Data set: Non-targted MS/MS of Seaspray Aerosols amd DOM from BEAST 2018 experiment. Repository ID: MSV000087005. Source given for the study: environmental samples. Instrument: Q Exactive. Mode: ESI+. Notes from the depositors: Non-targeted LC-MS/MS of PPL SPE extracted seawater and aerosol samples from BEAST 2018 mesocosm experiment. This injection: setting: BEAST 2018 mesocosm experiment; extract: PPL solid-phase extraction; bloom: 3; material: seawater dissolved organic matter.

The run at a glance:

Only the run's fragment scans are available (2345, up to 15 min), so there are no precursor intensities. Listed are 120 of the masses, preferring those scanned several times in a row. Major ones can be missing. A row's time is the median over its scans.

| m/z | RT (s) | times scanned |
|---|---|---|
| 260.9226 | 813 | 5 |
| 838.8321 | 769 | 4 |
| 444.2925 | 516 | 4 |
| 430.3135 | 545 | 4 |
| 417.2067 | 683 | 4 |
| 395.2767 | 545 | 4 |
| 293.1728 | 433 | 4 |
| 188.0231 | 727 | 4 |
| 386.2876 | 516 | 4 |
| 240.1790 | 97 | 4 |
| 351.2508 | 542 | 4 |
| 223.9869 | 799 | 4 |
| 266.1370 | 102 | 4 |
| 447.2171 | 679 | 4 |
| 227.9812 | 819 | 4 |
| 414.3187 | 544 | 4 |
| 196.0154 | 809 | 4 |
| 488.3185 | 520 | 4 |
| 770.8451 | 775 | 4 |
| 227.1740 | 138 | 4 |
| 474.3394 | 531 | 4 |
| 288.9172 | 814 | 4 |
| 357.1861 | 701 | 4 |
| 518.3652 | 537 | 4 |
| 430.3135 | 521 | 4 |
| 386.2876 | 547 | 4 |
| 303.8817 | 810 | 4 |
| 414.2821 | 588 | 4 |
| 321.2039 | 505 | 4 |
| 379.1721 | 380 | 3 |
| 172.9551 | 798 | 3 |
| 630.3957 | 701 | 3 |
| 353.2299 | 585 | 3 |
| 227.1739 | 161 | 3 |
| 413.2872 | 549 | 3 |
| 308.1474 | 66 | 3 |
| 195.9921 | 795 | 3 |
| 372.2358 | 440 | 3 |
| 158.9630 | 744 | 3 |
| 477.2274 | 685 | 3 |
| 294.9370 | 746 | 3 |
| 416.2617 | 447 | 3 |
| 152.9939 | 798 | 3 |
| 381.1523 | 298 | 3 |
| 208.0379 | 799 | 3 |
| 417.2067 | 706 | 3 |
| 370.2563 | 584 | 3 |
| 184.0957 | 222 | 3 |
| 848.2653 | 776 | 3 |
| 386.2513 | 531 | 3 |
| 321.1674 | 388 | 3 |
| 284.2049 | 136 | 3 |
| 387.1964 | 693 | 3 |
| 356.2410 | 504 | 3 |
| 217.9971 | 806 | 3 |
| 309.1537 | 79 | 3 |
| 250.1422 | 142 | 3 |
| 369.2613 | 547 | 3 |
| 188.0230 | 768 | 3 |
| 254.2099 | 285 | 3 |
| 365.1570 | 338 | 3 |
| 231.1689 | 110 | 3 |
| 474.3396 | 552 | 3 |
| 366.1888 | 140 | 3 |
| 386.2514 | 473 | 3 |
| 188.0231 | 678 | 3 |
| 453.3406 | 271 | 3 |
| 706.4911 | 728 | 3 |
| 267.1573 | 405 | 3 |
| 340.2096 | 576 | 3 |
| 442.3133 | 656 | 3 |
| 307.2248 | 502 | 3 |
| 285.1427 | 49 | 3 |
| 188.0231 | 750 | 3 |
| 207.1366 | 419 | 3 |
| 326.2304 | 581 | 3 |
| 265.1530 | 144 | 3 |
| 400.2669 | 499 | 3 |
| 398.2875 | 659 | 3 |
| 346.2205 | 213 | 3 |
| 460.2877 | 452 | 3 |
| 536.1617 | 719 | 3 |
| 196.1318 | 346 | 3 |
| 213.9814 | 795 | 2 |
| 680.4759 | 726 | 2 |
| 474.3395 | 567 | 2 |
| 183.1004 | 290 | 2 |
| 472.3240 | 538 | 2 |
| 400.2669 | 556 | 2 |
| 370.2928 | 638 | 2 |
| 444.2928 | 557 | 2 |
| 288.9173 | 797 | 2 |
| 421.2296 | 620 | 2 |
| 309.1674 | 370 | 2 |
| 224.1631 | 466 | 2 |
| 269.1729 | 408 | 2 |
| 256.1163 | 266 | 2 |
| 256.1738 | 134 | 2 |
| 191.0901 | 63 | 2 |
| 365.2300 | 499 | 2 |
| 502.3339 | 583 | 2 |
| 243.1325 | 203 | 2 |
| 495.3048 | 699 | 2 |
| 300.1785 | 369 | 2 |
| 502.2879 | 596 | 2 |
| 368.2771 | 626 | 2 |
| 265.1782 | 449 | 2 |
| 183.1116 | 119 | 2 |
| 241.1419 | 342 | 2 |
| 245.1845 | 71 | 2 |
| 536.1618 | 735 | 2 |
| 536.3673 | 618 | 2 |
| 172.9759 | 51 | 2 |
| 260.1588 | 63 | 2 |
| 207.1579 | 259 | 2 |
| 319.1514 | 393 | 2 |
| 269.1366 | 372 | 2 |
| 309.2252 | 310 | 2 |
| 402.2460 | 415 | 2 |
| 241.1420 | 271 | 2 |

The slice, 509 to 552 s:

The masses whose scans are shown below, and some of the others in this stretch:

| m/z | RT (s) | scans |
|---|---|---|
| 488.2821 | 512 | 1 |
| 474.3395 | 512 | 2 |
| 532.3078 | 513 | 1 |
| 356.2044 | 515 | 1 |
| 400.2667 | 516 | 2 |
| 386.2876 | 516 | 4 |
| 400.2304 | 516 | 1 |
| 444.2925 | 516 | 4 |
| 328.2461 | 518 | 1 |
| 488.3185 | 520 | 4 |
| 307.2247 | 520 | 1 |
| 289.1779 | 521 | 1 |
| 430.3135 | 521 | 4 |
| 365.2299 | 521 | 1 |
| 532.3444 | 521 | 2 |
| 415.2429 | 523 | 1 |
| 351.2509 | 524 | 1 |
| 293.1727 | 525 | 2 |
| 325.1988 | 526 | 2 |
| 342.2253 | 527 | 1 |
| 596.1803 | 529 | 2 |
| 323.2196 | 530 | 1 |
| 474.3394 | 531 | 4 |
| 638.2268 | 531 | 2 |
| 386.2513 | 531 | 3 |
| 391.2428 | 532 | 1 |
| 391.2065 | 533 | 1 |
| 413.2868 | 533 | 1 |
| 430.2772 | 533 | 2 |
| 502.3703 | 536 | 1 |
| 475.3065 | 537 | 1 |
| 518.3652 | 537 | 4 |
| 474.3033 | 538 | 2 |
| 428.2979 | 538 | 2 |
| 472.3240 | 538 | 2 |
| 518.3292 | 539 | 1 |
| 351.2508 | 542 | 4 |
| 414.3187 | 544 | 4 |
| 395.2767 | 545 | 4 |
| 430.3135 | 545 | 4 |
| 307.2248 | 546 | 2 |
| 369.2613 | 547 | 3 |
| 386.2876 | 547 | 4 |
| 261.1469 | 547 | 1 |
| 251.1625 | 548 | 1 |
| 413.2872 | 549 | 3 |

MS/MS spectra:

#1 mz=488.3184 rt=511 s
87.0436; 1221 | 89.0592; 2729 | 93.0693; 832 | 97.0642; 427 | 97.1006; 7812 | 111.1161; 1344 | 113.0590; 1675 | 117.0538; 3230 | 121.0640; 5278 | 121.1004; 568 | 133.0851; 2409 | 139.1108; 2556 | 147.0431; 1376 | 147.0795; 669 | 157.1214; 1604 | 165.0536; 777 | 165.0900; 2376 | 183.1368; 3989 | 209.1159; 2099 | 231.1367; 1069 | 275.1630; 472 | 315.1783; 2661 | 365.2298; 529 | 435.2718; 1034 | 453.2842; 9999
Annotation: Ion C25H46NO8+, likely [M+NH4]+ of C25H42O8; structure open. (p = 0.98)

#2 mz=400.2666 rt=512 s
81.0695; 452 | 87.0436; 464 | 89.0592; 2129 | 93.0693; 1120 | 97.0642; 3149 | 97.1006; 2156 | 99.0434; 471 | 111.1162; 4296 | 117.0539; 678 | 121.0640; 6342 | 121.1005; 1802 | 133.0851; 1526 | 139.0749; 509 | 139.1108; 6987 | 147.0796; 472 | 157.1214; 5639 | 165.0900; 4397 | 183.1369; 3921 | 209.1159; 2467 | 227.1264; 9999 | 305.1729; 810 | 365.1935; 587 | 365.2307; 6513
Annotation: Ion C21H38NO6+, likely [M+NH4]+ of C21H34O6; structure open. (p = 0.98)

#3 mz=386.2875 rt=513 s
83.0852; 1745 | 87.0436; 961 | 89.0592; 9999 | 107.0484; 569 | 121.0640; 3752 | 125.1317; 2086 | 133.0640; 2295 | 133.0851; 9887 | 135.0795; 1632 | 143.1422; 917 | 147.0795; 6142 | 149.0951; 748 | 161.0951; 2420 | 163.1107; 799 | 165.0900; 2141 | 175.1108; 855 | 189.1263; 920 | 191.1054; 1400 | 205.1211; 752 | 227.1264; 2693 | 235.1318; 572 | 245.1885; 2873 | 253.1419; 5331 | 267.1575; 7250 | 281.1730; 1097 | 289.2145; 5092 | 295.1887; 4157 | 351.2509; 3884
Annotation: Ion C21H40NO5+, likely [M+NH4]+ of C21H36O5; structure open. (p = 1.00)

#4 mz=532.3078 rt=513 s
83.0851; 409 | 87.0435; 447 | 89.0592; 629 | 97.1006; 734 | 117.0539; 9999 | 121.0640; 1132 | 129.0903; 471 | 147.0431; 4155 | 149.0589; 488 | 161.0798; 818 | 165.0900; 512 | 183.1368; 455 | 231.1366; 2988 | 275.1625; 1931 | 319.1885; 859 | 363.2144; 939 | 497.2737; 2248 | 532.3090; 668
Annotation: Ion C26H46NO10+, likely [M+NH4]+ of C26H42O10; structure open. (p = 0.94)

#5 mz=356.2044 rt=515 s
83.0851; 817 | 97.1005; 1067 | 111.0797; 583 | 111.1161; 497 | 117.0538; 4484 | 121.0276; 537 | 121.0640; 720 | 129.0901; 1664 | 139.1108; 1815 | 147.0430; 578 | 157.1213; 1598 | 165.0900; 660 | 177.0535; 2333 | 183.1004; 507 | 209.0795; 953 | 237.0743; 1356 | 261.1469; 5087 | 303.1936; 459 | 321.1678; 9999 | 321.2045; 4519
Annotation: Ion C18H30NO6+, likely [M+NH4]+ of C18H26O6; structure open. (p = 0.94)

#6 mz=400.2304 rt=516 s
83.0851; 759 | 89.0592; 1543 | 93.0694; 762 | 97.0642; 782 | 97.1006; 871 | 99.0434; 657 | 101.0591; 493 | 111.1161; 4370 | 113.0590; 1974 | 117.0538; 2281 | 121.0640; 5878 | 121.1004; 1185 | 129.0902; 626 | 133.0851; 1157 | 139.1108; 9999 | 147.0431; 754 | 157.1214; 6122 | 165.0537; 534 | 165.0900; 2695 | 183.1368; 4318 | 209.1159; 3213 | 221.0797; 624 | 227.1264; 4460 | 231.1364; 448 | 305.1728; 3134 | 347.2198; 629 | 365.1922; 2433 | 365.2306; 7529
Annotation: Ion C20H34NO7+, likely [M+NH4]+ of C20H30O7; structure open. (p = 0.90)

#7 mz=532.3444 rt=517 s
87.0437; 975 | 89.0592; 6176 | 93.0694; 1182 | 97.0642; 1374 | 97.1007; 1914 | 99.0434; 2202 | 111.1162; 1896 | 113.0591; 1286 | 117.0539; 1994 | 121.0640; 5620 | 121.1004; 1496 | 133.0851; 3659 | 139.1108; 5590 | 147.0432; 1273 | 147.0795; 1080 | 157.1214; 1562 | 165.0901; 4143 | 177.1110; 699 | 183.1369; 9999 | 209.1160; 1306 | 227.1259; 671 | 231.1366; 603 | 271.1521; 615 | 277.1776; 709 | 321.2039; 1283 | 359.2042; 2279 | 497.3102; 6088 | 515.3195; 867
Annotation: Ion C27H50NO9+, likely [M+NH4]+ of C27H46O9; structure open. (p = 0.94)

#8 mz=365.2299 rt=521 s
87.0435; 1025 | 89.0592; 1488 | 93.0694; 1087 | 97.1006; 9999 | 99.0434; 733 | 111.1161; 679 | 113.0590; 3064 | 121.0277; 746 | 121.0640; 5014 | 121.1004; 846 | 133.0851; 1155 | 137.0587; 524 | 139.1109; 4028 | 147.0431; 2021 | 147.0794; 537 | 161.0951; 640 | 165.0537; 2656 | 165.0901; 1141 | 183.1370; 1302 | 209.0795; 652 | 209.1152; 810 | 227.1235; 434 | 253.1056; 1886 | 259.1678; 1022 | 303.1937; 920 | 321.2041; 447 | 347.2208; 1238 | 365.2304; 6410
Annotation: Ion formula C21H33O5+; adduct and structure open. (p = 0.99)

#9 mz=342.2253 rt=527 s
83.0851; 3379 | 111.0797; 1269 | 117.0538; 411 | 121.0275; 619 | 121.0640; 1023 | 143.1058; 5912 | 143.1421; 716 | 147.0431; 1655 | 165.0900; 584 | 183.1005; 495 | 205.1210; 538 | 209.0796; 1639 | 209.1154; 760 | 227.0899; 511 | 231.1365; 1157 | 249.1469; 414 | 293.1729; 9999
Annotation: Ion formula C18H32NO5+; adduct and structure open. (p = 1.00)

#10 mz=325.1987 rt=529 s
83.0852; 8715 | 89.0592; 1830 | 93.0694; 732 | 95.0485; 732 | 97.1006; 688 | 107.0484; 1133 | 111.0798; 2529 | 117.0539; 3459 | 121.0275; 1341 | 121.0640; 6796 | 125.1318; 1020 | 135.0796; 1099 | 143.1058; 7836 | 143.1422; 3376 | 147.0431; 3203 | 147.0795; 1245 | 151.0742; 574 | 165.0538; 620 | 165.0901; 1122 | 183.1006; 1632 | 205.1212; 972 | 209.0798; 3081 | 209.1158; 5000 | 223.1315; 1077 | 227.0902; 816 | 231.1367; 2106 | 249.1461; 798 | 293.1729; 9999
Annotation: Ion formula C18H29O5+; adduct and structure open. (p = 0.99)

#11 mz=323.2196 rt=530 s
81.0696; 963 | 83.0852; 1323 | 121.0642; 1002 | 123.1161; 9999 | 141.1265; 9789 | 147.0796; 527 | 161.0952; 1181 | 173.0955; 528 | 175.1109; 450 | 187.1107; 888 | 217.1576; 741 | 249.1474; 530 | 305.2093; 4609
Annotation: Ion formula C19H31O4+; adduct and structure open. (p = 0.99)

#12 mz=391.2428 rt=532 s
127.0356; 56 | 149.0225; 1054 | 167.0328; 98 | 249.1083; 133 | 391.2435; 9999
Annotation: Ion C21H36NaO5+, likely [M+Na]+ of C21H36O5; structure open. (p = 0.91).
Ranked candidates for C21H36O5 [M+Na]+:
CCCCCCCc1ccc(OCCOCCOCCOCCO)cc1 (in silico) (13%)
OCCCCCCCCCc1ccc(OCCOCCOCCO)cc1 (in silico) (7%)
other (80%)

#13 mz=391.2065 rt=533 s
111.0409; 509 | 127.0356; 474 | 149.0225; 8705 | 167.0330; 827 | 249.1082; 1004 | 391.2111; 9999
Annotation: Ion formula C20H32NaO6+; adduct and structure open. (p = 0.98)

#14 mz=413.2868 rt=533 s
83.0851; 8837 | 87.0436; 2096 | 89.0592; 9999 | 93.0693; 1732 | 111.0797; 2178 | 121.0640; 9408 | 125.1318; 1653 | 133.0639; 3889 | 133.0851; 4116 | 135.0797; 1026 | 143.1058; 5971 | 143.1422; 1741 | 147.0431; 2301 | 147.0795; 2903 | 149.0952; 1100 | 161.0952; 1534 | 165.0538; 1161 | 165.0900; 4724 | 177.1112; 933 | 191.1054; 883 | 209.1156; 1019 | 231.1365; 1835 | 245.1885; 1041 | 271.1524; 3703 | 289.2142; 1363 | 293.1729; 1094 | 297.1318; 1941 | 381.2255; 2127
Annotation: Ion C23H41O6+, likely [M+H]+ of C23H40O6; structure open. (p = 0.96)

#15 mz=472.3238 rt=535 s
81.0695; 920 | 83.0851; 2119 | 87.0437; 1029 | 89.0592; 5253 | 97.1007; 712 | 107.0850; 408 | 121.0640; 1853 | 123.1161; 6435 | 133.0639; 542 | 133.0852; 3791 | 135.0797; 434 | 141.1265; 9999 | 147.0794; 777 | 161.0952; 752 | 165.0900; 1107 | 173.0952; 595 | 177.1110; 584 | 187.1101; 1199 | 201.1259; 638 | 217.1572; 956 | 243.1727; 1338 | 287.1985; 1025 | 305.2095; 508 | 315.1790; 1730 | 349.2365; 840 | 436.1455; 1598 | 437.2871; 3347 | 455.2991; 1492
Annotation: Ion C25H46NO7+, likely [M+NH4]+ of C25H42O7; structure open. (p = 0.99)

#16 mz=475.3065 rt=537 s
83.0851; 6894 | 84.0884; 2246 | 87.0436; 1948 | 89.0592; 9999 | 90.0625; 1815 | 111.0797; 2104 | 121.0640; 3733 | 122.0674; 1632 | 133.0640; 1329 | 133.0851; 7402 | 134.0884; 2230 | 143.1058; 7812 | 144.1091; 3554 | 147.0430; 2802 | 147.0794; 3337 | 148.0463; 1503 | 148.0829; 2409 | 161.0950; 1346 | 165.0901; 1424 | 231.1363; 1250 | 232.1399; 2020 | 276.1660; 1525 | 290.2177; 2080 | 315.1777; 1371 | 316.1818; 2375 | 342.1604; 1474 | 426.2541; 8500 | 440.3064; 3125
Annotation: Low-mass fragments fit 143.1058 C8H15O2+, 133.0851 C6H13O3+, 121.0640 C8H9O+, 89.0592 C4H9O2+, 83.0851 C6H11+. Possible markers: 133.0851 (polyethylene glycol unit), 89.0592 (polyethylene glycol unit).

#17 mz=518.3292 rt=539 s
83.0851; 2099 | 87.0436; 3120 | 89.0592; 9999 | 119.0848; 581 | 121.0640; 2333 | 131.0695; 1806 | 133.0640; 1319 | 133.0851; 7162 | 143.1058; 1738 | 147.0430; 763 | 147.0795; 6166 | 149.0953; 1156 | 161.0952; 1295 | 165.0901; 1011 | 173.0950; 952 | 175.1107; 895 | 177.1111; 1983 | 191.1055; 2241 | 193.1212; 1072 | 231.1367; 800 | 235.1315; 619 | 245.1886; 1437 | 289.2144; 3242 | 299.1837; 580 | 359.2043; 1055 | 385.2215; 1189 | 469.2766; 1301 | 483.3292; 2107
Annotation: Ion formula probably C26H48NO9+. (p = 0.68)

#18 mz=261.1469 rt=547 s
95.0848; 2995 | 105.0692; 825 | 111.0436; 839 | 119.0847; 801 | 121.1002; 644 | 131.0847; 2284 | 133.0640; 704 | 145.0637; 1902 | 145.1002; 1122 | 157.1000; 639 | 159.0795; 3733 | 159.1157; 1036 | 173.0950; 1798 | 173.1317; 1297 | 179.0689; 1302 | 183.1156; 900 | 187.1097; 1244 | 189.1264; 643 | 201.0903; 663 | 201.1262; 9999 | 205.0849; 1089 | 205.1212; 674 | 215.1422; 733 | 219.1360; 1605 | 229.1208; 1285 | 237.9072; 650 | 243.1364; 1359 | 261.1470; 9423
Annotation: Ion formula C16H21O3+; adduct and structure open. (p = 1.00)

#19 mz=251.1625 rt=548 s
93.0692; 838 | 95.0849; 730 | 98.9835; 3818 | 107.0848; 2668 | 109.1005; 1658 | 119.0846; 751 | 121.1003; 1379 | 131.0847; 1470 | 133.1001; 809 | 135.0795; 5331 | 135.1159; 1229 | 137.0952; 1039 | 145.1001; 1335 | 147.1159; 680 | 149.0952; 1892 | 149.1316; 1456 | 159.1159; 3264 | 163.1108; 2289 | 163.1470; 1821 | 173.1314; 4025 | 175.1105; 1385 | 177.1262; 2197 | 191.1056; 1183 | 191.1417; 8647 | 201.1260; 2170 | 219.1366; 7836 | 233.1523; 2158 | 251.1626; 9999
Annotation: Ion C15H23O3+, likely [M+H]+ of C15H22O3; structure open. (p = 0.96)

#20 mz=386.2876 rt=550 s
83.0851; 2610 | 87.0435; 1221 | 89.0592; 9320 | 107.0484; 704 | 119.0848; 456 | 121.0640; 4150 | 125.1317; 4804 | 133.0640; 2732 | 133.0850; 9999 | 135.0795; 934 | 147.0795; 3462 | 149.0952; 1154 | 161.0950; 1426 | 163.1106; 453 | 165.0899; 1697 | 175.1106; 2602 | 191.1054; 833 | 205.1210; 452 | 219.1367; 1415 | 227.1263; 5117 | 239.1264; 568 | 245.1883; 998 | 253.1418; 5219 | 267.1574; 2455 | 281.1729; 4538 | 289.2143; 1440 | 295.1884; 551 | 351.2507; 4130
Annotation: Ion C21H40NO5+, likely [M+NH4]+ of C21H36O5; structure open. (p = 1.00)

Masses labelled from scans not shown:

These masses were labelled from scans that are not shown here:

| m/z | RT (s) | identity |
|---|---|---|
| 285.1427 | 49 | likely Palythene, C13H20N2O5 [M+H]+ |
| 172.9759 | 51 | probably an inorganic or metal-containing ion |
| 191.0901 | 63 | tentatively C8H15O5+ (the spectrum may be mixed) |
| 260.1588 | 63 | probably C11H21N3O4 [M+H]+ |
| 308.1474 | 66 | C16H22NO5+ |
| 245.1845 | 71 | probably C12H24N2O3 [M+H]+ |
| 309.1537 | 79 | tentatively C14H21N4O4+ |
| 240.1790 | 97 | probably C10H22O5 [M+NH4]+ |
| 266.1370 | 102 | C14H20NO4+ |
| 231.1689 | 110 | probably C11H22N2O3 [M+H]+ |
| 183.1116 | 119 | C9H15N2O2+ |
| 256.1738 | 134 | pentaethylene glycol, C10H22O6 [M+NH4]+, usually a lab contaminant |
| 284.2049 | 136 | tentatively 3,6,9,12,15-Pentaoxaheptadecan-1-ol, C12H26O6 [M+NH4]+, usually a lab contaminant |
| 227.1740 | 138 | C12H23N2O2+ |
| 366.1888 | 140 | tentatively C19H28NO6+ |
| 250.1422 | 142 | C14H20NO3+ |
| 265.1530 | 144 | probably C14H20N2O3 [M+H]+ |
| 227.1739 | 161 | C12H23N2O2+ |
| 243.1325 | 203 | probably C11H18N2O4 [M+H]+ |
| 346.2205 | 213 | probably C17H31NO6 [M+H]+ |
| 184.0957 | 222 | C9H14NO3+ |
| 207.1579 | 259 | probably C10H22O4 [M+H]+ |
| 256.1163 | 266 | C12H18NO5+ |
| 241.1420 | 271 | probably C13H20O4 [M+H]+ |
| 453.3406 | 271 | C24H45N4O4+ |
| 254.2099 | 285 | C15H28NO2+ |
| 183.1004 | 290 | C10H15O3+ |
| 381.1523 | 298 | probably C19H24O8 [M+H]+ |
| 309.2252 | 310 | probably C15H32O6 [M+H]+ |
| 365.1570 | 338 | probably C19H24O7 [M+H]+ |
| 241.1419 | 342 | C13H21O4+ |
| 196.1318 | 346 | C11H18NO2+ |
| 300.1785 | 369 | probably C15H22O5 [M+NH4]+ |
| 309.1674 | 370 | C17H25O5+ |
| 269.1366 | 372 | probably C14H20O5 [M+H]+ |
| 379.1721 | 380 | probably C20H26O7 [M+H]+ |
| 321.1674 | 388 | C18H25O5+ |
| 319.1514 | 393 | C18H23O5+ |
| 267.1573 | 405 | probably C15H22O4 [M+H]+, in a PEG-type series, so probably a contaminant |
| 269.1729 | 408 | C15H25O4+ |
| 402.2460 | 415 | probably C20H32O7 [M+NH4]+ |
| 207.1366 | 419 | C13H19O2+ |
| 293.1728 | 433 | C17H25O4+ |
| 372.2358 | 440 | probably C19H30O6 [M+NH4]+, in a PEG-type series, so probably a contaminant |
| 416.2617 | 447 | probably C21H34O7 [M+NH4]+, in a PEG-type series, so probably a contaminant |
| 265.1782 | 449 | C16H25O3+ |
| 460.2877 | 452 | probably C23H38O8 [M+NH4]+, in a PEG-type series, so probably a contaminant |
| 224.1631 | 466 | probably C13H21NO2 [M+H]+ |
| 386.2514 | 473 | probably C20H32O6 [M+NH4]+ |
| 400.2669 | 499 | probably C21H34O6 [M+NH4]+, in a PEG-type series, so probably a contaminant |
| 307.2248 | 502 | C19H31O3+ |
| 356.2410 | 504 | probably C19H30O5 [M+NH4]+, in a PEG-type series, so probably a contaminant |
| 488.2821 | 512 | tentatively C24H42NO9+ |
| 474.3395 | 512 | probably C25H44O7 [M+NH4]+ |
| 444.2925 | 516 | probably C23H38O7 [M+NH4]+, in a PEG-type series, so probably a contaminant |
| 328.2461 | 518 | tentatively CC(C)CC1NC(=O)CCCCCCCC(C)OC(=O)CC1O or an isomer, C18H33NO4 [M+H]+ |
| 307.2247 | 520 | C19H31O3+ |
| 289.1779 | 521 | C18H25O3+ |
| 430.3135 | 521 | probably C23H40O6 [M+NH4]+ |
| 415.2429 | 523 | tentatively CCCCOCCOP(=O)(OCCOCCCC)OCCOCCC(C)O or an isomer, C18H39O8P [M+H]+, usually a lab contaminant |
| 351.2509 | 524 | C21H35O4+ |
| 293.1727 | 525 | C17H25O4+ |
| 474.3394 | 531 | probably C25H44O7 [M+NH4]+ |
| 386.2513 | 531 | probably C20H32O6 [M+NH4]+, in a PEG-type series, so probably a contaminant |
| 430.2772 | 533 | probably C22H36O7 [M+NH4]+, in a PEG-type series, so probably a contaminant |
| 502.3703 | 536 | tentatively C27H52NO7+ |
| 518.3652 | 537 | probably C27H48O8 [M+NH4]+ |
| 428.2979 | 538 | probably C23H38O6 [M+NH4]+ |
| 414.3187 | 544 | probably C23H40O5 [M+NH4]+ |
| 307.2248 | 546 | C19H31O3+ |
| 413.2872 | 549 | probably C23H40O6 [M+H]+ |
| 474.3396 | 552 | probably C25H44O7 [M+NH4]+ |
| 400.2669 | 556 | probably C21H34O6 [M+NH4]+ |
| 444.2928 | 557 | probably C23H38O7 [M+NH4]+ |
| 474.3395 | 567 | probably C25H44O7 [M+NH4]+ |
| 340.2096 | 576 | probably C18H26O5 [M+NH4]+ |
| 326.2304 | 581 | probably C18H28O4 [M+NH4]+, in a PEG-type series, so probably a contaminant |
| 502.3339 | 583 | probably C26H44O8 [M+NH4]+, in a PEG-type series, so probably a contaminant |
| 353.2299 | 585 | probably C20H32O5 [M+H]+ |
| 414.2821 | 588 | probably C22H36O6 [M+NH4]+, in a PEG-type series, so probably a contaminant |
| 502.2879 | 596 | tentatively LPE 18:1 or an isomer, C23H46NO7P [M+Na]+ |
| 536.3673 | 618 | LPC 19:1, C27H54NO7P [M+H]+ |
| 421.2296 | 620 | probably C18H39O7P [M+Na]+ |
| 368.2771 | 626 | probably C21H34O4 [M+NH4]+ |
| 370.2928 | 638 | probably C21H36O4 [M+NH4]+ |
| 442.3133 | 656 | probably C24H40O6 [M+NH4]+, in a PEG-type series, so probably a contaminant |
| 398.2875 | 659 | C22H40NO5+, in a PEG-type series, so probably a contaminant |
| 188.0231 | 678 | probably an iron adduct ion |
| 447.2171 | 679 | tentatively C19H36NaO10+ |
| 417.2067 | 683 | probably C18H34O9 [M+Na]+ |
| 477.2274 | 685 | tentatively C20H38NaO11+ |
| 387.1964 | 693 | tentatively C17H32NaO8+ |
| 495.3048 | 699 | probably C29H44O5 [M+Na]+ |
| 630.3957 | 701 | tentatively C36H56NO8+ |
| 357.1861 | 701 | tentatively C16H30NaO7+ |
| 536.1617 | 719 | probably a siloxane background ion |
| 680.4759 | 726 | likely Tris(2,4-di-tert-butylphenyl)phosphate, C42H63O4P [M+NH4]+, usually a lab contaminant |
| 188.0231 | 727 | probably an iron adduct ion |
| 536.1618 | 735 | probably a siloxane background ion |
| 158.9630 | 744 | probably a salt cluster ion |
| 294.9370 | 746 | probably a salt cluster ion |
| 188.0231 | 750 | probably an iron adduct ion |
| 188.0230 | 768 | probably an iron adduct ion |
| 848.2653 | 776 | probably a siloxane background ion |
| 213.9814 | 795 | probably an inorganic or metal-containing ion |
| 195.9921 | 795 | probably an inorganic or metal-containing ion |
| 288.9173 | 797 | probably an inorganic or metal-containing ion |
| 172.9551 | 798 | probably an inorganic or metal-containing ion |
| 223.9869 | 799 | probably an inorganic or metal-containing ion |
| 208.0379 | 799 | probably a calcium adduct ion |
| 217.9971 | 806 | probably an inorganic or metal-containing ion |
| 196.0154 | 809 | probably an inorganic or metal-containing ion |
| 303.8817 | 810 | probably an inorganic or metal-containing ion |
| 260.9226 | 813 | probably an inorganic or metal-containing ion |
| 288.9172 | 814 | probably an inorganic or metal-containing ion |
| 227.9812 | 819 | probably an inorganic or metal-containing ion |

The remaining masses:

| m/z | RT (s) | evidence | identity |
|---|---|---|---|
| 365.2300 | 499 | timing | probably [M+H-H2O]+ of the molecule that gives 400.2669 (C21H34O6), in a PEG-type series, so probably a contaminant |
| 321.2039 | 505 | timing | probably [M+H-H2O]+ of the molecule that gives 356.2410 (C19H30O5), in a PEG-type series, so probably a contaminant |
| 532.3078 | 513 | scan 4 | probably C26H42O10 [M+NH4]+ |
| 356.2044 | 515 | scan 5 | probably C18H26O6 [M+NH4]+ |
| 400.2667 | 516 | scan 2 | probably C21H34O6 [M+NH4]+, in a PEG-type series, so probably a contaminant |
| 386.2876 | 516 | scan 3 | probably C21H36O5 [M+NH4]+ |
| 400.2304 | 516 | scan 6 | probably C20H30O7 [M+NH4]+ |
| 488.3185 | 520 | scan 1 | probably C25H42O8 [M+NH4]+, in a PEG-type series, so probably a contaminant |
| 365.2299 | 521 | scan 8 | C21H33O5+ |
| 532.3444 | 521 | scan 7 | probably C27H46O9 [M+NH4]+, in a PEG-type series, so probably a contaminant |
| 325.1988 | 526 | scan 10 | C18H29O5+ |
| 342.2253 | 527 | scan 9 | C18H32NO5+, in a PEG-type series, so probably a contaminant |
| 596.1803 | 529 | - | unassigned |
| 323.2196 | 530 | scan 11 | C19H31O4+ |
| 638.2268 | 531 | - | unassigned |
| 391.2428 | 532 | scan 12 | probably C21H36O5 [M+Na]+ |
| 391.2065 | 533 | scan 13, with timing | probably [M+Na]+ of the molecule that gives 386.2513 (C20H32O6), in a PEG-type series, so probably a contaminant |
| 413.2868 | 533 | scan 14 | probably C23H40O6 [M+H]+ |
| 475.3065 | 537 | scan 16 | unassigned |
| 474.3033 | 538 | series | probably a PEG-type polymer or detergent, in a series 44.026 Da apart in neutral mass |
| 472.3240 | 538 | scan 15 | probably C25H42O7 [M+NH4]+ |
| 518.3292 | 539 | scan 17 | tentatively C26H48NO9+, in a PEG-type series, so probably a contaminant |
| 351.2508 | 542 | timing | probably [M+H-H2O]+ of the molecule that gives 386.2876 (C21H36O5) |
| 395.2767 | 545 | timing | probably [M+H-H2O]+ of the molecule that gives 413.2872 (C23H40O6) |
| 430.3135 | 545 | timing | probably [M+NH4]+ of the molecule that gives 413.2872 (C23H40O6) |
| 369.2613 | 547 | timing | probably [M+H]+ of the molecule that gives 386.2876 (C21H36O5) |
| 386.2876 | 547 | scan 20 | probably C21H36O5 [M+NH4]+ |
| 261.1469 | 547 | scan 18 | C16H21O3+ |
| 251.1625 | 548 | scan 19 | probably C15H22O3 [M+H]+ |
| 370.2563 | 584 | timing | probably [M+NH4]+ of the molecule that gives 353.2299 (C20H32O5) |
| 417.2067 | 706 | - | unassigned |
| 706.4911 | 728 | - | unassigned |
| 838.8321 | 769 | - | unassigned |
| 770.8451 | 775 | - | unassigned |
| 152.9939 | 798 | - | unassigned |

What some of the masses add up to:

- At 499 s, 2 masses probably come from one molecule, C21H34O6, in a PEG-type series, so probably a contaminant: 400.2669 [M+NH4]+ and 365.2300 [M+H-H2O]+.
- At 504 s, 2 masses probably come from one molecule, C19H30O5, in a PEG-type series, so probably a contaminant: 356.2410 [M+NH4]+ and 321.2039 [M+H-H2O]+.
- At 531 s, 2 masses probably come from one molecule, C20H32O6, in a PEG-type series, so probably a contaminant: 386.2513 [M+NH4]+ and 391.2065 [M+Na]+.
- At 547 s, 3 masses probably come from one molecule, C21H36O5: 386.2876 [M+NH4]+, 369.2613 [M+H]+ and 351.2508 [M+H-H2O]+.
- At 549 s, 3 masses probably come from one molecule, C23H40O6: 413.2872 [M+H]+, 430.3135 [M+NH4]+ and 395.2767 [M+H-H2O]+.
- At 585 s, 2 masses probably come from one molecule, C20H32O5: 353.2299 [M+H]+ and 370.2563 [M+NH4]+.